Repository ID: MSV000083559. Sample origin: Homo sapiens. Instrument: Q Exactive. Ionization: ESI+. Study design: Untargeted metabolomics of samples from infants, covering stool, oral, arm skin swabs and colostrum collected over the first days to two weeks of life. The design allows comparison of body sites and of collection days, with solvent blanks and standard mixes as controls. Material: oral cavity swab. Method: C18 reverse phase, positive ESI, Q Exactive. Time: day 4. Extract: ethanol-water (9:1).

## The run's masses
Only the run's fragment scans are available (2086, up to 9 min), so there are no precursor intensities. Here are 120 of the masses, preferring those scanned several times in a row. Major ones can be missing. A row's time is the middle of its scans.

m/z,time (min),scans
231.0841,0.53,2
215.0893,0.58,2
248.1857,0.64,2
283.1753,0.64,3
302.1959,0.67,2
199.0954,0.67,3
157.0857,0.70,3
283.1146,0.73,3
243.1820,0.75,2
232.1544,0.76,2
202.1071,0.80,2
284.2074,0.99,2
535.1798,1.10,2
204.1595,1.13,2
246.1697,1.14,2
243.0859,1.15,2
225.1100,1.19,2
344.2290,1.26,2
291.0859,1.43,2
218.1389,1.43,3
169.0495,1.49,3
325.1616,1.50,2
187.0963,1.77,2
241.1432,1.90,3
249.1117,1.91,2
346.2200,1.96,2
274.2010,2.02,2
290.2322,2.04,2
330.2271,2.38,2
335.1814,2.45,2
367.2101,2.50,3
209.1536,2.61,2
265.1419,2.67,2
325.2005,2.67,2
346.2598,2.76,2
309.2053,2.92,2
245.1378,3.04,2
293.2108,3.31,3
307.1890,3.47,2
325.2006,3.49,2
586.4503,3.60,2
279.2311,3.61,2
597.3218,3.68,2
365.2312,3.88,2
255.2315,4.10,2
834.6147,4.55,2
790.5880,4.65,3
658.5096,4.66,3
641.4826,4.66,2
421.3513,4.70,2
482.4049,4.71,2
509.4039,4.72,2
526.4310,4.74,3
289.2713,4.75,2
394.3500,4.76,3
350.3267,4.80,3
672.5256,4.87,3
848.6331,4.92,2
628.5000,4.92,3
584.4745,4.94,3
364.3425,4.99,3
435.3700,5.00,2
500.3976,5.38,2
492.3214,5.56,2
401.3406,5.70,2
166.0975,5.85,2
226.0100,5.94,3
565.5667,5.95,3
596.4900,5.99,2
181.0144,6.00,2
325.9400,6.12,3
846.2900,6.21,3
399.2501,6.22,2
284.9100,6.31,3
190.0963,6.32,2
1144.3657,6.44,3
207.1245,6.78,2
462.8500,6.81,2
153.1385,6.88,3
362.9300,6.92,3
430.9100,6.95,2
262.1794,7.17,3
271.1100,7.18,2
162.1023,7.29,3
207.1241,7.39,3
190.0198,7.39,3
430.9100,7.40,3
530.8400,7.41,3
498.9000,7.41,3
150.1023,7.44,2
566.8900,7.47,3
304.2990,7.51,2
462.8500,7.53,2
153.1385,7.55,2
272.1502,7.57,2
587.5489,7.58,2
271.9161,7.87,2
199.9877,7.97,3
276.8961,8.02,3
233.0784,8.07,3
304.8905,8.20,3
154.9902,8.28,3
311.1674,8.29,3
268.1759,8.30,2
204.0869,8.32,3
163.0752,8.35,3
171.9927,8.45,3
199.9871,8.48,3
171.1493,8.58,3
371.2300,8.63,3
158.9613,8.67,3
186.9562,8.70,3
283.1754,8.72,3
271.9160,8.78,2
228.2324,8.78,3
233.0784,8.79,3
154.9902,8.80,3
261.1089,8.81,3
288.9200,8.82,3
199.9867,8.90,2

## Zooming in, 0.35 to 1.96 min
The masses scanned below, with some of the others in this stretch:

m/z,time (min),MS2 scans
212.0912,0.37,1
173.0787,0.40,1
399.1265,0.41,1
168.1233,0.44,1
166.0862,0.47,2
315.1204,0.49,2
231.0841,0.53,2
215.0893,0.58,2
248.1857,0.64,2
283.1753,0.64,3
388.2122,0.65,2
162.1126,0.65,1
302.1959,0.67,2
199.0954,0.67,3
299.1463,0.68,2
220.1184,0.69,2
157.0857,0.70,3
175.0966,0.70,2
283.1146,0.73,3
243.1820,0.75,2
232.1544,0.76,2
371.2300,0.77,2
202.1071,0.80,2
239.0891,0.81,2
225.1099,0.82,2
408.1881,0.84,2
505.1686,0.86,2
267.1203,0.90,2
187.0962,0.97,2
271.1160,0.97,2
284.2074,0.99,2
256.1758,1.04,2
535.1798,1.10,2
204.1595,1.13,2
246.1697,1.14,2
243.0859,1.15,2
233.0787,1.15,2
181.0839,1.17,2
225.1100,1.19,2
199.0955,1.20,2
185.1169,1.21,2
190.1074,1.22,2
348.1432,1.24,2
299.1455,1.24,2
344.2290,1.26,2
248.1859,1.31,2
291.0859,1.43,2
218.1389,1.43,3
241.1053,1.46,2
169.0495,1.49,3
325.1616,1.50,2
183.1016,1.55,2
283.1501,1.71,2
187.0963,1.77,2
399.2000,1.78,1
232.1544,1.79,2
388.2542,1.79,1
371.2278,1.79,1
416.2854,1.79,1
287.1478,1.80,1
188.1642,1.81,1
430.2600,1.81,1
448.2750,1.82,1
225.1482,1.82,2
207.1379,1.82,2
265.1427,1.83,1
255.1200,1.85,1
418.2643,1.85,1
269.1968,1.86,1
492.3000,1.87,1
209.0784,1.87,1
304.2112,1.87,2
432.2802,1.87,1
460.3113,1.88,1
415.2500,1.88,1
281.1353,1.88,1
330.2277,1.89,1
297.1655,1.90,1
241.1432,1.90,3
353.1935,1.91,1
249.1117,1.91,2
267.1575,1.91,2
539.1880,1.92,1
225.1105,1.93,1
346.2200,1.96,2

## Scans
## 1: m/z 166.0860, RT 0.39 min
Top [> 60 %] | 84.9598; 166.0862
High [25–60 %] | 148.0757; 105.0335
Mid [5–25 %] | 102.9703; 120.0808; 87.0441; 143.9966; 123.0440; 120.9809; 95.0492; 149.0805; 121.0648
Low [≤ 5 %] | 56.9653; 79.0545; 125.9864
Ion formula C9H12NO2+; adduct and structure open.

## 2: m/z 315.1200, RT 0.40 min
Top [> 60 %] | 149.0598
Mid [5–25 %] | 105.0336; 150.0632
[M+H]+ of C18H18O5, probably Diethylene glycol dibenzoate, O=C(OCCOCCOC(=O)c1ccccc1)c1ccccc1. Estimated probability 0.84.
Candidates for C18H18O5 [M+H]+, with the chance of each: Diethylene glycol dibenzoate, O=C(OCCOCCOC(=O)c1ccccc1)c1ccccc1, p=0.84; not listed, p=0.16
Assigned peaks: 149.0598 C9H9O2+ (C9H10O3 lost); 105.0336 C7H5O+ benzoyl

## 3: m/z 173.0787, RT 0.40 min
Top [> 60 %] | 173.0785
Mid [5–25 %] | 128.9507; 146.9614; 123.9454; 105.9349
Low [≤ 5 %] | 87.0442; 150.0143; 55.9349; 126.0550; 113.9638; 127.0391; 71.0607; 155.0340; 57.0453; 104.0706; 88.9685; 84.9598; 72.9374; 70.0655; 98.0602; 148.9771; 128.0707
Fragments with one fitting formula: 127.0391 C6H7O3+, 104.0706 C4H10NO2+, 98.0602 C5H8NO+, 71.0607 C3H7N2+, 70.0655 C4H8N+, 57.0453 C2H5N2+. Often a marker: 70.0655 (proline immonium); isomers are possible.

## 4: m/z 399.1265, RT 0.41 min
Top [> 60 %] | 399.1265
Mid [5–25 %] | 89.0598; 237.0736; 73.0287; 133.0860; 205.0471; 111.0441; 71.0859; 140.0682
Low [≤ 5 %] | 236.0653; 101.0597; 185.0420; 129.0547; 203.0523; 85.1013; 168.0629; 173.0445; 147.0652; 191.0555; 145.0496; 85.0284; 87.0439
Best ion formula, uncertain: C16H24NaO10+. Estimated probability 0.51.
Assigned peaks: 399.1265 precursor; 237.0736 C10H14NaO5+ (C6H10O5 lost); 236.0653 C10H13NaO5+•; 205.0471 C9H10NaO4+ (C7H14O6 lost); 203.0523 C6H12NaO6+ (C10H12O4 lost); 191.0555 C7H11O6+; 185.0420 C6H10NaO5+; 173.0445 C7H9O5+; 147.0652 C6H11O4+; 145.0496 C6H9O4+; 133.0860 C6H13O3+; 129.0547 C6H9O3+; 111.0441 C6H7O2+; 101.0597 C5H9O2+; 89.0598 C4H9O2+; 87.0439 C4H7O2+; 85.1013 C6H13+; 85.0284 C4H5O2+; 73.0287 C3H5O2+; 71.0859 C5H11+

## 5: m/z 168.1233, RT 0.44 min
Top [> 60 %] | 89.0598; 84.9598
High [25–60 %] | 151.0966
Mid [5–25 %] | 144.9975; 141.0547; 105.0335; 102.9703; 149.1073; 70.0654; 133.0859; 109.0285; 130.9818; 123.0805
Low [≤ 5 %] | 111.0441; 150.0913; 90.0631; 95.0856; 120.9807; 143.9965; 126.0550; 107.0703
[M+NH4]+ of C6H14O4; best candidate, uncertain: Triethylene glycol, OCCOCCOCCO. Estimated probability 0.69.
Candidates for C6H14O4 [M+NH4]+, with the chance of each: Triethylene glycol, OCCOCCOCCO, p=0.69; not listed, p=0.31
Assigned peaks: 151.0966 C6H15O4+ (NH3 lost); 133.0859 C6H13O3+ (H2O + NH3 lost); 107.0703 C4H11O3+ (C2H7NO lost); 89.0598 C4H9O2+

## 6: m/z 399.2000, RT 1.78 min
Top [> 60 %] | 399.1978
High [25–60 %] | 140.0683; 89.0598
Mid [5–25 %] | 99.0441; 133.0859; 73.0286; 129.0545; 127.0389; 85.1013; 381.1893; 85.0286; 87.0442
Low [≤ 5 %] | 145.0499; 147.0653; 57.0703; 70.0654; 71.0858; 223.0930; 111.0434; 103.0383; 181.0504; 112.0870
Losses from the precursor: H2O to 381.1893. Fragments with one fitting formula: 103.0383 C4H7O3+, 89.0598 C4H9O2+, 87.0442 C4H7O2+, 85.1013 C6H13+, 85.0286 C4H5O2+, 73.0286 C3H5O2+, 71.0858 C5H11+, 70.0654 C4H8N+, 57.0703 C4H9+. Often a marker: 89.0598 (polyethylene glycol unit); isomers are possible.

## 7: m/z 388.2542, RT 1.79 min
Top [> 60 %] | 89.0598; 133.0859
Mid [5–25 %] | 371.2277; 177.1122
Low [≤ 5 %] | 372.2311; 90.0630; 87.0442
[M+NH4]+ of C16H34O9, probably Octaethylene glycol, OCCOCCOCCOCCOCCOCCOCCOCCO. Estimated probability 0.90.
Candidates for C16H34O9 [M+NH4]+, with the chance of each: Octaethylene glycol, OCCOCCOCCOCCOCCOCCOCCOCCO, p=0.90; not listed, p=0.10
Assigned peaks: 371.2277 C16H35O9+ (NH3 lost); 177.1122 C8H17O4+; 133.0859 C6H13O3+; 89.0598 C4H9O2+; 87.0442 C4H7O2+

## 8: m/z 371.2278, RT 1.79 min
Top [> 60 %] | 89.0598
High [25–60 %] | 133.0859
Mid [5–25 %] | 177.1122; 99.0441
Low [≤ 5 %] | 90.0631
Appears at about the same time as scan 7, and together they fit one molecule, C16H34O9, as [M+NH4]+ there and [M+H]+ here. [M+H]+ of C16H34O9: Octaethylene glycol, OCCOCCOCCOCCOCCOCCOCCOCCO. Estimated probability 0.92.
Candidates for C16H34O9 [M+H]+, with the chance of each: Octaethylene glycol, OCCOCCOCCOCCOCCOCCOCCOCCO, p=0.92; not listed, p=0.08
Assigned peaks: 177.1122 C8H17O4+ (C8H18O5 lost); 133.0859 C6H13O3+; 99.0441 C5H7O2+; 89.0598 C4H9O2+

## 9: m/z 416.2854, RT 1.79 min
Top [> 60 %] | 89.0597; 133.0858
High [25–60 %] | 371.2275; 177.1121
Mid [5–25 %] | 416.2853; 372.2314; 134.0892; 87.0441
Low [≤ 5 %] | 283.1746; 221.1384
Likely formula C18H38O9 ([M+NH4]+, ion C18H42NO9+). Estimated probability 0.84.
Candidates for C18H38O9 [M+NH4]+, with the chance of each: 3,6,9,12,15,18,21,24-octaoxahexacosan-1-ol, CCOCCOCCOCCOCCOCCOCCOCCOCCO, p=0.41; not listed, p=0.59
Assigned peaks: 416.2853 precursor; 371.2275 C16H35O9+ (C2H7N lost); 283.1746 C12H27O7+ (C6H15NO2 lost); 221.1384 C10H21O5+; 177.1121 C8H17O4+; 133.0858 C6H13O3+; 89.0597 C4H9O2+; 87.0441 C4H7O2+

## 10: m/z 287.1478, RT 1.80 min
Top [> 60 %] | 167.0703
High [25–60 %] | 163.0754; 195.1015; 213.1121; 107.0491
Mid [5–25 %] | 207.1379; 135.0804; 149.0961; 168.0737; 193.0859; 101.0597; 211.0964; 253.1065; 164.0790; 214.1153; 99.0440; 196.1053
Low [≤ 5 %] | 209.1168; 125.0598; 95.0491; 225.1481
Likely formula C14H22O6 ([M+H]+, ion C14H23O6+). Estimated probability 0.86.
Candidates for C14H22O6 [M+H]+, with the chance of each: COc1cc(CCCO)cc(OC)c1OC(CO)CO, p=0.14; not listed, p=0.86
Assigned peaks: 253.1065 C13H17O5+; 225.1481 C13H21O3+ (CH2O3 lost); 213.1121 C11H17O4+ (C3H6O2 lost); 211.0964 C11H15O4+ (C3H8O2 lost); 209.1168 C12H17O3+ (C2H6O3 lost); 207.1379 C13H19O2+ (CH4O4 lost); 195.1015 C11H15O3+ (C3H8O3 lost); 193.0859 C11H13O3+; 167.0703 C9H11O3+ (C5H12O3 lost); 149.0961 C10H13O+ (C4H10O5 lost); 135.0804 C9H11O+ (C5H12O5 lost); 125.0598 C7H9O2+ (C7H14O4 lost); 107.0491 C7H7O+ (C7H16O5 lost); 101.0597 C5H9O2+ (C9H14O4 lost); 99.0440 C5H7O2+ (C9H16O4 lost); 95.0491 C6H7O+ (C8H16O5 lost)

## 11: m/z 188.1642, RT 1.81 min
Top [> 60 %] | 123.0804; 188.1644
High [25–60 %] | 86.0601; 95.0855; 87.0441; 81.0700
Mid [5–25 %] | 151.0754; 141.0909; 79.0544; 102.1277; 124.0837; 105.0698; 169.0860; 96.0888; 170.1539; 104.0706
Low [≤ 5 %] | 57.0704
Ion formula C10H22NO2+; adduct and structure open. Estimated probability 0.99.
Assigned peaks: 188.1644 precursor; 170.1539 C10H20NO+ (H2O lost); 104.0706 C4H10NO2+ (C6H12 lost); 102.1277 C6H16N+ (C4H6O2 lost); 95.0855 C7H11+; 87.0441 C4H7O2+ (C6H15N lost); 86.0601 C4H8NO+ (C6H14O lost); 81.0700 C6H9+; 79.0544 C6H7+; 57.0704 C4H9+ (C6H13NO2 lost)

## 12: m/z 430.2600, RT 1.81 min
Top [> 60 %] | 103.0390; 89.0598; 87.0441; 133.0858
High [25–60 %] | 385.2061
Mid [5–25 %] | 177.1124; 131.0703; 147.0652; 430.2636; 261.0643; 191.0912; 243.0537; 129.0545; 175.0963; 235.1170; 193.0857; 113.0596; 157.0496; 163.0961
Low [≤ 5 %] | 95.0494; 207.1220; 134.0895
Probably not a sample metabolite as such: magnesium adduct ion, MgC16H39N4O6Na+. Estimated probability 0.55.

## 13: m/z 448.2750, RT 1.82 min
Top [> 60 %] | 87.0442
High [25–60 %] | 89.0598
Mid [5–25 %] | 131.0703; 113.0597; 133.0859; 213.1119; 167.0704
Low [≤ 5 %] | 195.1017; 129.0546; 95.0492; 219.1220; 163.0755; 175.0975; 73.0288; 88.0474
Best ion formula, uncertain: C18H42NO11+. Estimated probability 0.66.
Assigned peaks: 219.1220 C10H19O5+; 213.1119 C11H17O4+; 195.1017 C11H15O3+; 175.0975 C8H15O4+; 167.0704 C9H11O3+; 163.0755 C10H11O2+; 133.0859 C6H13O3+; 131.0703 C6H11O3+; 129.0546 C6H9O3+; 113.0597 C6H9O2+; 95.0492 C6H7O+; 89.0598 C4H9O2+; 87.0442 C4H7O2+; 73.0288 C3H5O2+

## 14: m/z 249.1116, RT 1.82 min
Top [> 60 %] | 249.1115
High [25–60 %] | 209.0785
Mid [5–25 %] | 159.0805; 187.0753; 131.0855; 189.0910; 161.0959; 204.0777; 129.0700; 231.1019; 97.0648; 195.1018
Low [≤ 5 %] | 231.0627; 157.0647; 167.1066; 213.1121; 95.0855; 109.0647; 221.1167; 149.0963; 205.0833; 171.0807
Likely formula C14H16O4 ([M+H]+, ion C14H17O4+). Estimated probability 0.71.
Assigned peaks: 249.1115 precursor; 231.1019 C14H15O3+ (H2O lost); 221.1167 C13H17O3+ (CO lost); 204.0777 C12H12O3+•; 195.1018 C11H15O3+ (C3H2O lost); 189.0910 C12H13O2+ (C2H4O2 lost); 187.0753 C12H11O2+ (C2H6O2 lost); 171.0807 C12H11O+ (C2H6O3 lost); 167.1066 C10H15O2+ (C4H2O2 lost); 161.0959 C11H13O+ (C3H4O3 lost); 159.0805 C11H11O+ (C3H6O3 lost); 157.0647 C11H9O+ (C3H8O3 lost); 149.0963 C10H13O+ (C4H4O3 lost); 131.0855 C10H11+ (C4H6O4 lost); 129.0700 C10H9+ (C4H8O4 lost); 109.0647 C7H9O+ (C7H8O3 lost); 97.0648 C6H9O+ (C8H8O3 lost); 95.0855 C7H11+ (C7H6O4 lost)

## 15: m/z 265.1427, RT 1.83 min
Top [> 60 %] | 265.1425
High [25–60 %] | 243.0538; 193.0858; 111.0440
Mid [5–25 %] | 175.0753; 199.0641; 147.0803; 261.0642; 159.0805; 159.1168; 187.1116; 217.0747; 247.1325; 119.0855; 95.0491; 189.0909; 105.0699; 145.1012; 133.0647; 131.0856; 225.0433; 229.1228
Ion formula C15H21O4+; adduct and structure open. This scan alone may not settle the call. Estimated probability 0.96.
Assigned peaks: 265.1425 precursor; 247.1325 C15H19O3+ (H2O lost); 229.1228 C15H17O2+ (2 H2O lost); 193.0858 C11H13O3+ (C4H8O lost); 189.0909 C12H13O2+ (C3H8O2 lost); 187.1116 C13H15O+ (C2H6O3 lost); 175.0753 C11H11O2+ (C4H10O2 lost); 159.1168 C12H15+ (C3H6O4 lost); 159.0805 C11H11O+ (C4H10O3 lost); 147.0803 C10H11O+ (C5H10O3 lost); 145.1012 C11H13+ (C4H8O4 lost); 133.0647 C9H9O+ (C6H12O3 lost); 131.0856 C10H11+ (C5H10O4 lost); 119.0855 C9H11+ (C6H10O4 lost); 111.0440 C6H7O2+ (C9H14O2 lost); 105.0699 C8H9+ (C7H12O4 lost); 95.0491 C6H7O+ (C9H14O3 lost)

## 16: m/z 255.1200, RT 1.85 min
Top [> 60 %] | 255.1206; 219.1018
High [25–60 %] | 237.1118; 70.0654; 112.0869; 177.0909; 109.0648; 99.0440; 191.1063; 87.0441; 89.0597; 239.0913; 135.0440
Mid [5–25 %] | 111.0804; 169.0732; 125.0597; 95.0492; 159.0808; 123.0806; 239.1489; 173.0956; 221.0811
Fragments with one fitting formula: 89.0597 C4H9O2+, 87.0441 C4H7O2+, 70.0654 C4H8N+. Often a marker: 89.0597 (polyethylene glycol unit), 70.0654 (proline immonium); isomers are possible.

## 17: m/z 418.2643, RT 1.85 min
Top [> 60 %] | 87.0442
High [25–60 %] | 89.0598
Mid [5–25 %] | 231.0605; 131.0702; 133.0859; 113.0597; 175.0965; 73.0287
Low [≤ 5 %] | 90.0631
[M+NH4]+ of C17H36O10; a weak lead is COC(O)COCCOCCOCCOCCOCCOCCOCCO or something close to it. Estimated probability 0.50.
Candidates for C17H36O10 [M+NH4]+, with the chance of each: COC(O)COCCOCCOCCOCCOCCOCCOCCO, p=0.17; not listed, p=0.83
Assigned peaks: 175.0965 C8H15O4+; 133.0859 C6H13O3+; 131.0702 C6H11O3+; 113.0597 C6H9O2+; 89.0598 C4H9O2+; 87.0442 C4H7O2+; 73.0287 C3H5O2+

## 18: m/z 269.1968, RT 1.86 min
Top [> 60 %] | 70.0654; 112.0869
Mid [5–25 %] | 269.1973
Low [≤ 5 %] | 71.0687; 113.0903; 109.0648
Best ion formula, uncertain: C13H25N4O2+. Estimated probability 0.71.
Assigned peaks: 269.1973 precursor; 112.0869 C5H10N3+ (C8H15NO2 lost); 109.0648 C7H9O+ (C6H16N4O lost); 70.0654 C4H8N+ (C9H17N3O2 lost)

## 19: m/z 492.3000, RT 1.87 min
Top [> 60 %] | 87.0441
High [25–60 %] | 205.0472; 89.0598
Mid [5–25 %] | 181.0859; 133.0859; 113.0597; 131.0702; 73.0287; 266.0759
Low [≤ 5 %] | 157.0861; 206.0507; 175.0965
[M+NH4]+ of C20H42O12; a weak lead is OCCOCCOCCOCCOCCOOCCOCCOCCOCCOCCO or something close to it. Estimated probability 0.52.
Candidates for C20H42O12 [M+NH4]+, with the chance of each: OCCOCCOCCOCCOCCOOCCOCCOCCOCCOCCO, p=0.19; not listed, p=0.81
Assigned peaks: 181.0859 C10H13O3+; 175.0965 C8H15O4+; 157.0861 C8H13O3+; 133.0859 C6H13O3+; 131.0702 C6H11O3+; 113.0597 C6H9O2+; 89.0598 C4H9O2+; 87.0441 C4H7O2+; 73.0287 C3H5O2+

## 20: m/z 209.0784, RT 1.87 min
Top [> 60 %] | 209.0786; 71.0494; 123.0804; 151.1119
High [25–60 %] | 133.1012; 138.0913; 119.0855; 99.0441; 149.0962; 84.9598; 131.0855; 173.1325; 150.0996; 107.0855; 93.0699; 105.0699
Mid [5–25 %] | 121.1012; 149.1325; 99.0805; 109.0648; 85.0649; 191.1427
Fragments with one fitting formula: 107.0855 C8H11+, 93.0699 C7H9+, 71.0494 C4H7O+.

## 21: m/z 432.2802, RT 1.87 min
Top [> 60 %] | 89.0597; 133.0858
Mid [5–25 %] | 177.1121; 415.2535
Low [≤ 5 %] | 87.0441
[M+NH4]+ of C18H38O10, probably Nonaethylene glycol, OCCOCCOCCOCCOCCOCCOCCOCCOCCO. Estimated probability 0.88. Likely class: Organooxygen compounds.
Candidates for C18H38O10 [M+NH4]+, with the chance of each: Nonaethylene glycol, OCCOCCOCCOCCOCCOCCOCCOCCOCCO, p=0.88; not listed, p=0.12
Assigned peaks: 415.2535 C18H39O10+ (NH3 lost); 177.1121 C8H17O4+; 133.0858 C6H13O3+; 89.0597 C4H9O2+; 87.0441 C4H7O2+

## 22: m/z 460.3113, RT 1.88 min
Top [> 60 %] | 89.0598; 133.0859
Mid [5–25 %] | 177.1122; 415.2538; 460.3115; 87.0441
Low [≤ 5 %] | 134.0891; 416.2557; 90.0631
[M+NH4]+ of C20H42O10; best candidate, uncertain: PEG-10EO, CCOCCOCCOCCOCCOCCOCCOCCOCCOCCO. Estimated probability 0.55.
Candidates for C20H42O10 [M+NH4]+, with the chance of each: PEG-10EO, CCOCCOCCOCCOCCOCCOCCOCCOCCOCCO, p=0.55; not listed, p=0.45
Assigned peaks: 460.3115 precursor; 415.2538 C18H39O10+ (C2H7N lost); 177.1122 C8H17O4+; 133.0859 C6H13O3+; 89.0598 C4H9O2+; 87.0441 C4H7O2+

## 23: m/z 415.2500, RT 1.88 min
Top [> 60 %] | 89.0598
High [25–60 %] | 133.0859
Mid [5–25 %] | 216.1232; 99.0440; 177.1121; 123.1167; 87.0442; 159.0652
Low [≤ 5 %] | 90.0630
[M+H]+ of C18H38O10, probably Nonaethylene glycol, OCCOCCOCCOCCOCCOCCOCCOCCOCCO. Estimated probability 0.86.
Candidates for C18H38O10 [M+H]+, with the chance of each: Nonaethylene glycol, OCCOCCOCCOCCOCCOCCOCCOCCOCCO, p=0.86; not listed, p=0.14
Assigned peaks: 177.1121 C8H17O4+; 159.0652 C7H11O4+; 133.0859 C6H13O3+; 123.1167 C9H15+; 99.0440 C5H7O2+; 89.0598 C4H9O2+; 87.0442 C4H7O2+

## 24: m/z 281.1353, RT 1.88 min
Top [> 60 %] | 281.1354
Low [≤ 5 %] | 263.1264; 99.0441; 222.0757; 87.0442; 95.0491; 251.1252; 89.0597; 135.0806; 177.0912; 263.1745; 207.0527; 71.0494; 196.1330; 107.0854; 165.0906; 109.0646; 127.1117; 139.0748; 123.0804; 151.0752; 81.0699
Likely formula C13H22O5 ([M+Na]+, ion C13H22NaO5+). This scan alone may not settle the call. Estimated probability 0.70.
Assigned peaks: 281.1354 precursor; 263.1264 C13H20NaO4+ (H2O lost); 251.1252 C12H20NaO4+ (CH2O lost); 177.0912 C11H13O2+; 165.0906 C10H13O2+; 151.0752 C9H11O2+; 139.0748 C8H11O2+ (C5H11NaO3 lost); 135.0806 C9H11O+; 127.1117 C8H15O+ (C5H7NaO4 lost); 123.0804 C8H11O+ (C5H11NaO4 lost); 109.0646 C7H9O+ (C6H13NaO4 lost); 107.0854 C8H11+ (C5H11NaO5 lost); 99.0441 C5H7O2+ (C8H15NaO3 lost); 95.0491 C6H7O+ (C7H15NaO4 lost); 89.0597 C4H9O2+ (C9H13NaO3 lost); 87.0442 C4H7O2+ (C9H15NaO3 lost); 81.0699 C6H9+; 71.0494 C4H7O+

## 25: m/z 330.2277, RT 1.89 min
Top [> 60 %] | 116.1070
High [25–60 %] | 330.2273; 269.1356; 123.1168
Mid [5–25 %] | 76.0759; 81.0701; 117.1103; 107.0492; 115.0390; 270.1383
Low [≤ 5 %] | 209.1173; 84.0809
Best ion formula, uncertain: C17H32NO5+. Estimated probability 0.81.
Assigned peaks: 330.2273 precursor; 123.1168 C9H15+; 116.1070 C6H14NO+; 115.0390 C5H7O3+; 107.0492 C7H7O+; 84.0809 C5H10N+; 81.0701 C6H9+; 76.0759 C3H10NO+

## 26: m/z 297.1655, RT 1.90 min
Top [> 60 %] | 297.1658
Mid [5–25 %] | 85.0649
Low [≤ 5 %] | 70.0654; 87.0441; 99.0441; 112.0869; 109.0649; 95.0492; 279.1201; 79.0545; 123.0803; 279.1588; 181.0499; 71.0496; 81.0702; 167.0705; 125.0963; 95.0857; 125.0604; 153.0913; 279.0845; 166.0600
Tentative formulas, best first: C11H25N2O7+, score 0.27. Fragments with one fitting formula: 125.0604 C7H9O2+, 95.0857 C7H11+, 87.0441 C4H7O2+, 81.0702 C6H9+, 79.0545 C6H7+, 71.0496 C4H7O+, 70.0654 C4H8N+. Often a marker: 70.0654 (proline immonium); isomers are possible.

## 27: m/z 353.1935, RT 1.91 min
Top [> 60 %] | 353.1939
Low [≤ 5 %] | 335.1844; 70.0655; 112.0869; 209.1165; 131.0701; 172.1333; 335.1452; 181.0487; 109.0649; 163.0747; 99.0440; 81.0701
Losses from the precursor: H2O to 335.1844. Fragments with one fitting formula: 81.0701 C6H9+, 70.0655 C4H8N+. Often a marker: 70.0655 (proline immonium); isomers are possible.

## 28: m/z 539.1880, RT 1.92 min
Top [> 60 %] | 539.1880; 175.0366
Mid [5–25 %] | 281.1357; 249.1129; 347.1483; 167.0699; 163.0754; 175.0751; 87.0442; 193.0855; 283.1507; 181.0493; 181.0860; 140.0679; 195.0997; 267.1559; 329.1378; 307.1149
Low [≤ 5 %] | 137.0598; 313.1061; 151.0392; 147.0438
[M+Na]+ of C27H32O10; a weak lead is COc1cc(C(O)C(CO)Oc2ccc(C(O)C(CO)c3ccc(O)c(OC)c3)cc2OC)ccc1O or something close to it. This ion alone may not settle the call. Estimated probability 0.52.
Assigned peaks: 539.1880 precursor; 307.1149 C14H20NaO6+; 283.1507 C13H24NaO5+; 281.1357 C13H22NaO5+; 267.1559 C13H24NaO4+; 249.1129 C14H17O4+; 195.0997 C9H16NaO3+; 193.0855 C11H13O3+; 181.0860 C10H13O3+; 181.0493 C9H9O4+; 175.0751 C11H11O2+; 175.0366 C8H8NaO3+; 167.0699 C9H11O3+; 163.0754 C10H11O2+; 151.0392 C8H7O3+; 147.0438 C9H7O2+; 137.0598 C8H9O2+; 87.0442 C4H7O2+

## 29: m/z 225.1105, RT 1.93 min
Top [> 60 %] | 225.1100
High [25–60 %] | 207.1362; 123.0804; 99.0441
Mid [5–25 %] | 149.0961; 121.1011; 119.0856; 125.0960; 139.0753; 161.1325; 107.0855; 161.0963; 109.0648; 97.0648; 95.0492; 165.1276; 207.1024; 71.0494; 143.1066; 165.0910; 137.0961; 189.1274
Fragments with one fitting formula: 121.1011 C9H13+, 119.0856 C9H11+, 107.0855 C8H11+, 71.0494 C4H7O+.

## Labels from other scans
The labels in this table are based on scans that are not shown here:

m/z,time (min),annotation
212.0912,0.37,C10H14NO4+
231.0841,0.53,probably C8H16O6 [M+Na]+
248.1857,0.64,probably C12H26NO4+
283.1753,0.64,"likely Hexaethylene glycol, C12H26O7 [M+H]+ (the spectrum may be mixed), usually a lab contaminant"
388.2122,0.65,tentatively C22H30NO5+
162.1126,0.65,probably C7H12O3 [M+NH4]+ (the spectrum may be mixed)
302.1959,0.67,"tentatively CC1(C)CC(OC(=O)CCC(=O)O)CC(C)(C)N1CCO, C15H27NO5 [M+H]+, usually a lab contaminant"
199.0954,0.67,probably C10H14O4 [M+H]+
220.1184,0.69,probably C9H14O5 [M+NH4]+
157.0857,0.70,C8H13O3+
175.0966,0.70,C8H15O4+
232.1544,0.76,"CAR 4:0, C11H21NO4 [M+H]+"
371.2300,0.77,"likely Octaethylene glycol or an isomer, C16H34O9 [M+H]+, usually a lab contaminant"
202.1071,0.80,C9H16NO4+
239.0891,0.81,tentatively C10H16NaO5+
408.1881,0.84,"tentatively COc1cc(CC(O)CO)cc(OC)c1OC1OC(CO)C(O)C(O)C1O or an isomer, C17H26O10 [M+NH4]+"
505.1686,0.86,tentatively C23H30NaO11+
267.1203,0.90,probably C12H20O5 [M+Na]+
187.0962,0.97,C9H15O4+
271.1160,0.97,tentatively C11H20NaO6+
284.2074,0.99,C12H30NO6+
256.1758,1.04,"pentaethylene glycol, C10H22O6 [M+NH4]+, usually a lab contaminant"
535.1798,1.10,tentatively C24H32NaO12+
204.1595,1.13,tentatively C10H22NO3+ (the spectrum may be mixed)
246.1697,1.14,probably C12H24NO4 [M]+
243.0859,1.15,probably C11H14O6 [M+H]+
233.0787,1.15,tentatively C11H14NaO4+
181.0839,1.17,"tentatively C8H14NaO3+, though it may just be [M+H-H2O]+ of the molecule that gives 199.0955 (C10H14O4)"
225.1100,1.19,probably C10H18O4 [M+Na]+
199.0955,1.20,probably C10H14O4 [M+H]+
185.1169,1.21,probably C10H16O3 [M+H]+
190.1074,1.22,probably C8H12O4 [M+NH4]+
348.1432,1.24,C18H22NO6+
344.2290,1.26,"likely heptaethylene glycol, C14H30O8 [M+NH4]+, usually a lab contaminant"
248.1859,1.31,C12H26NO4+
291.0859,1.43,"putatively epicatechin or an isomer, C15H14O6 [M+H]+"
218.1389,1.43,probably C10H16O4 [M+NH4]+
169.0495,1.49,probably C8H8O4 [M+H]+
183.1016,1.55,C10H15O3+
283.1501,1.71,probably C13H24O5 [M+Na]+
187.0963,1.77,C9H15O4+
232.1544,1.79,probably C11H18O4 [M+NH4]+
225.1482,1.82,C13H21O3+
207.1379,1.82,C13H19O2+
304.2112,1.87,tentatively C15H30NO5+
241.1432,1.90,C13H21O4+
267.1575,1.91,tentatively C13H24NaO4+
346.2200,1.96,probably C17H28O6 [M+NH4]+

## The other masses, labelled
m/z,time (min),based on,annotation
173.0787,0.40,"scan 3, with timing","probably [M+Na]+ of the molecule that gives 168.1233 (tentatively Triethylene glycol), usually a lab contaminant"
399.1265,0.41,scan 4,tentatively C16H24NaO10+
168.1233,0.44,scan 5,"tentatively Triethylene glycol, C6H14O4 [M+NH4]+, usually a lab contaminant"
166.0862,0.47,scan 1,probably C9H12NO2+
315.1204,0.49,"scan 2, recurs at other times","likely Diethylene glycol dibenzoate, C18H18O5 [M+H]+, usually a lab contaminant (perhaps background, or a peak's tail)"
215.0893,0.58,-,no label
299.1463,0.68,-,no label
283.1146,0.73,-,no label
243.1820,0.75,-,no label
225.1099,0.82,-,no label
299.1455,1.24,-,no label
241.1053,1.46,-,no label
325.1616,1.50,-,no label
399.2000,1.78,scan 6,no label
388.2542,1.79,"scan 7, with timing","probably [M+NH4]+ of the molecule that gives 371.2278 (Octaethylene glycol), usually a lab contaminant"
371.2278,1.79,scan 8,"Octaethylene glycol, C16H34O9 [M+H]+, usually a lab contaminant"
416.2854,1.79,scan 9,"probably C18H38O9 [M+NH4]+, in a PEG-type series, so probably a contaminant"
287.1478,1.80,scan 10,probably C14H22O6 [M+H]+
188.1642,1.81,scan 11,C10H22NO2+
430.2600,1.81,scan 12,probably a magnesium adduct ion
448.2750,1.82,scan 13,tentatively C18H42NO11+
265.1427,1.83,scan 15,probably C15H21O4+
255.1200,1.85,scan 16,no label
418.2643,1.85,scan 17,"tentatively COC(O)COCCOCCOCCOCCOCCOCCOCCO or an isomer, C17H36O10 [M+NH4]+, usually a lab contaminant"
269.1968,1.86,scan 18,tentatively C13H25N4O2+
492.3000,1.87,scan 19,"tentatively OCCOCCOCCOCCOCCOOCCOCCOCCOCCOCCO or an isomer, C20H42O12 [M+NH4]+, usually a lab contaminant"
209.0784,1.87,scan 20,no label
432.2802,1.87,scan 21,"likely Nonaethylene glycol, C18H38O10 [M+NH4]+, usually a lab contaminant"
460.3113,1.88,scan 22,"tentatively PEG-10EO, C20H42O10 [M+NH4]+, usually a lab contaminant"
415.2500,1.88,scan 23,"likely Nonaethylene glycol, C18H38O10 [M+H]+, usually a lab contaminant"
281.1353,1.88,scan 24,probably C13H22O5 [M+Na]+
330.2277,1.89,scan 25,tentatively C17H32NO5+
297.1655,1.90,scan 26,no label
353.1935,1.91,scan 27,no label
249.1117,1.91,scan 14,probably C14H16O4 [M+H]+
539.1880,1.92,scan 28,"tentatively COc1cc(C(O)C(CO)Oc2ccc(C(O)C(CO)c3ccc(O)c(OC)c3)cc2OC)ccc1O or an isomer, C27H32O10 [M+Na]+"
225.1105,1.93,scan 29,no label

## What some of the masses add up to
- At 0.44 min, 2 masses probably come from one molecule, tentatively Triethylene glycol (C6H14O4), usually a lab contaminant: 168.1233 [M+NH4]+ and 173.0787 [M+Na]+.
- At 1.79 min, 2 masses probably come from one molecule, Octaethylene glycol (C16H34O9), usually a lab contaminant: 371.2278 [M+H]+ and 388.2542 [M+NH4]+.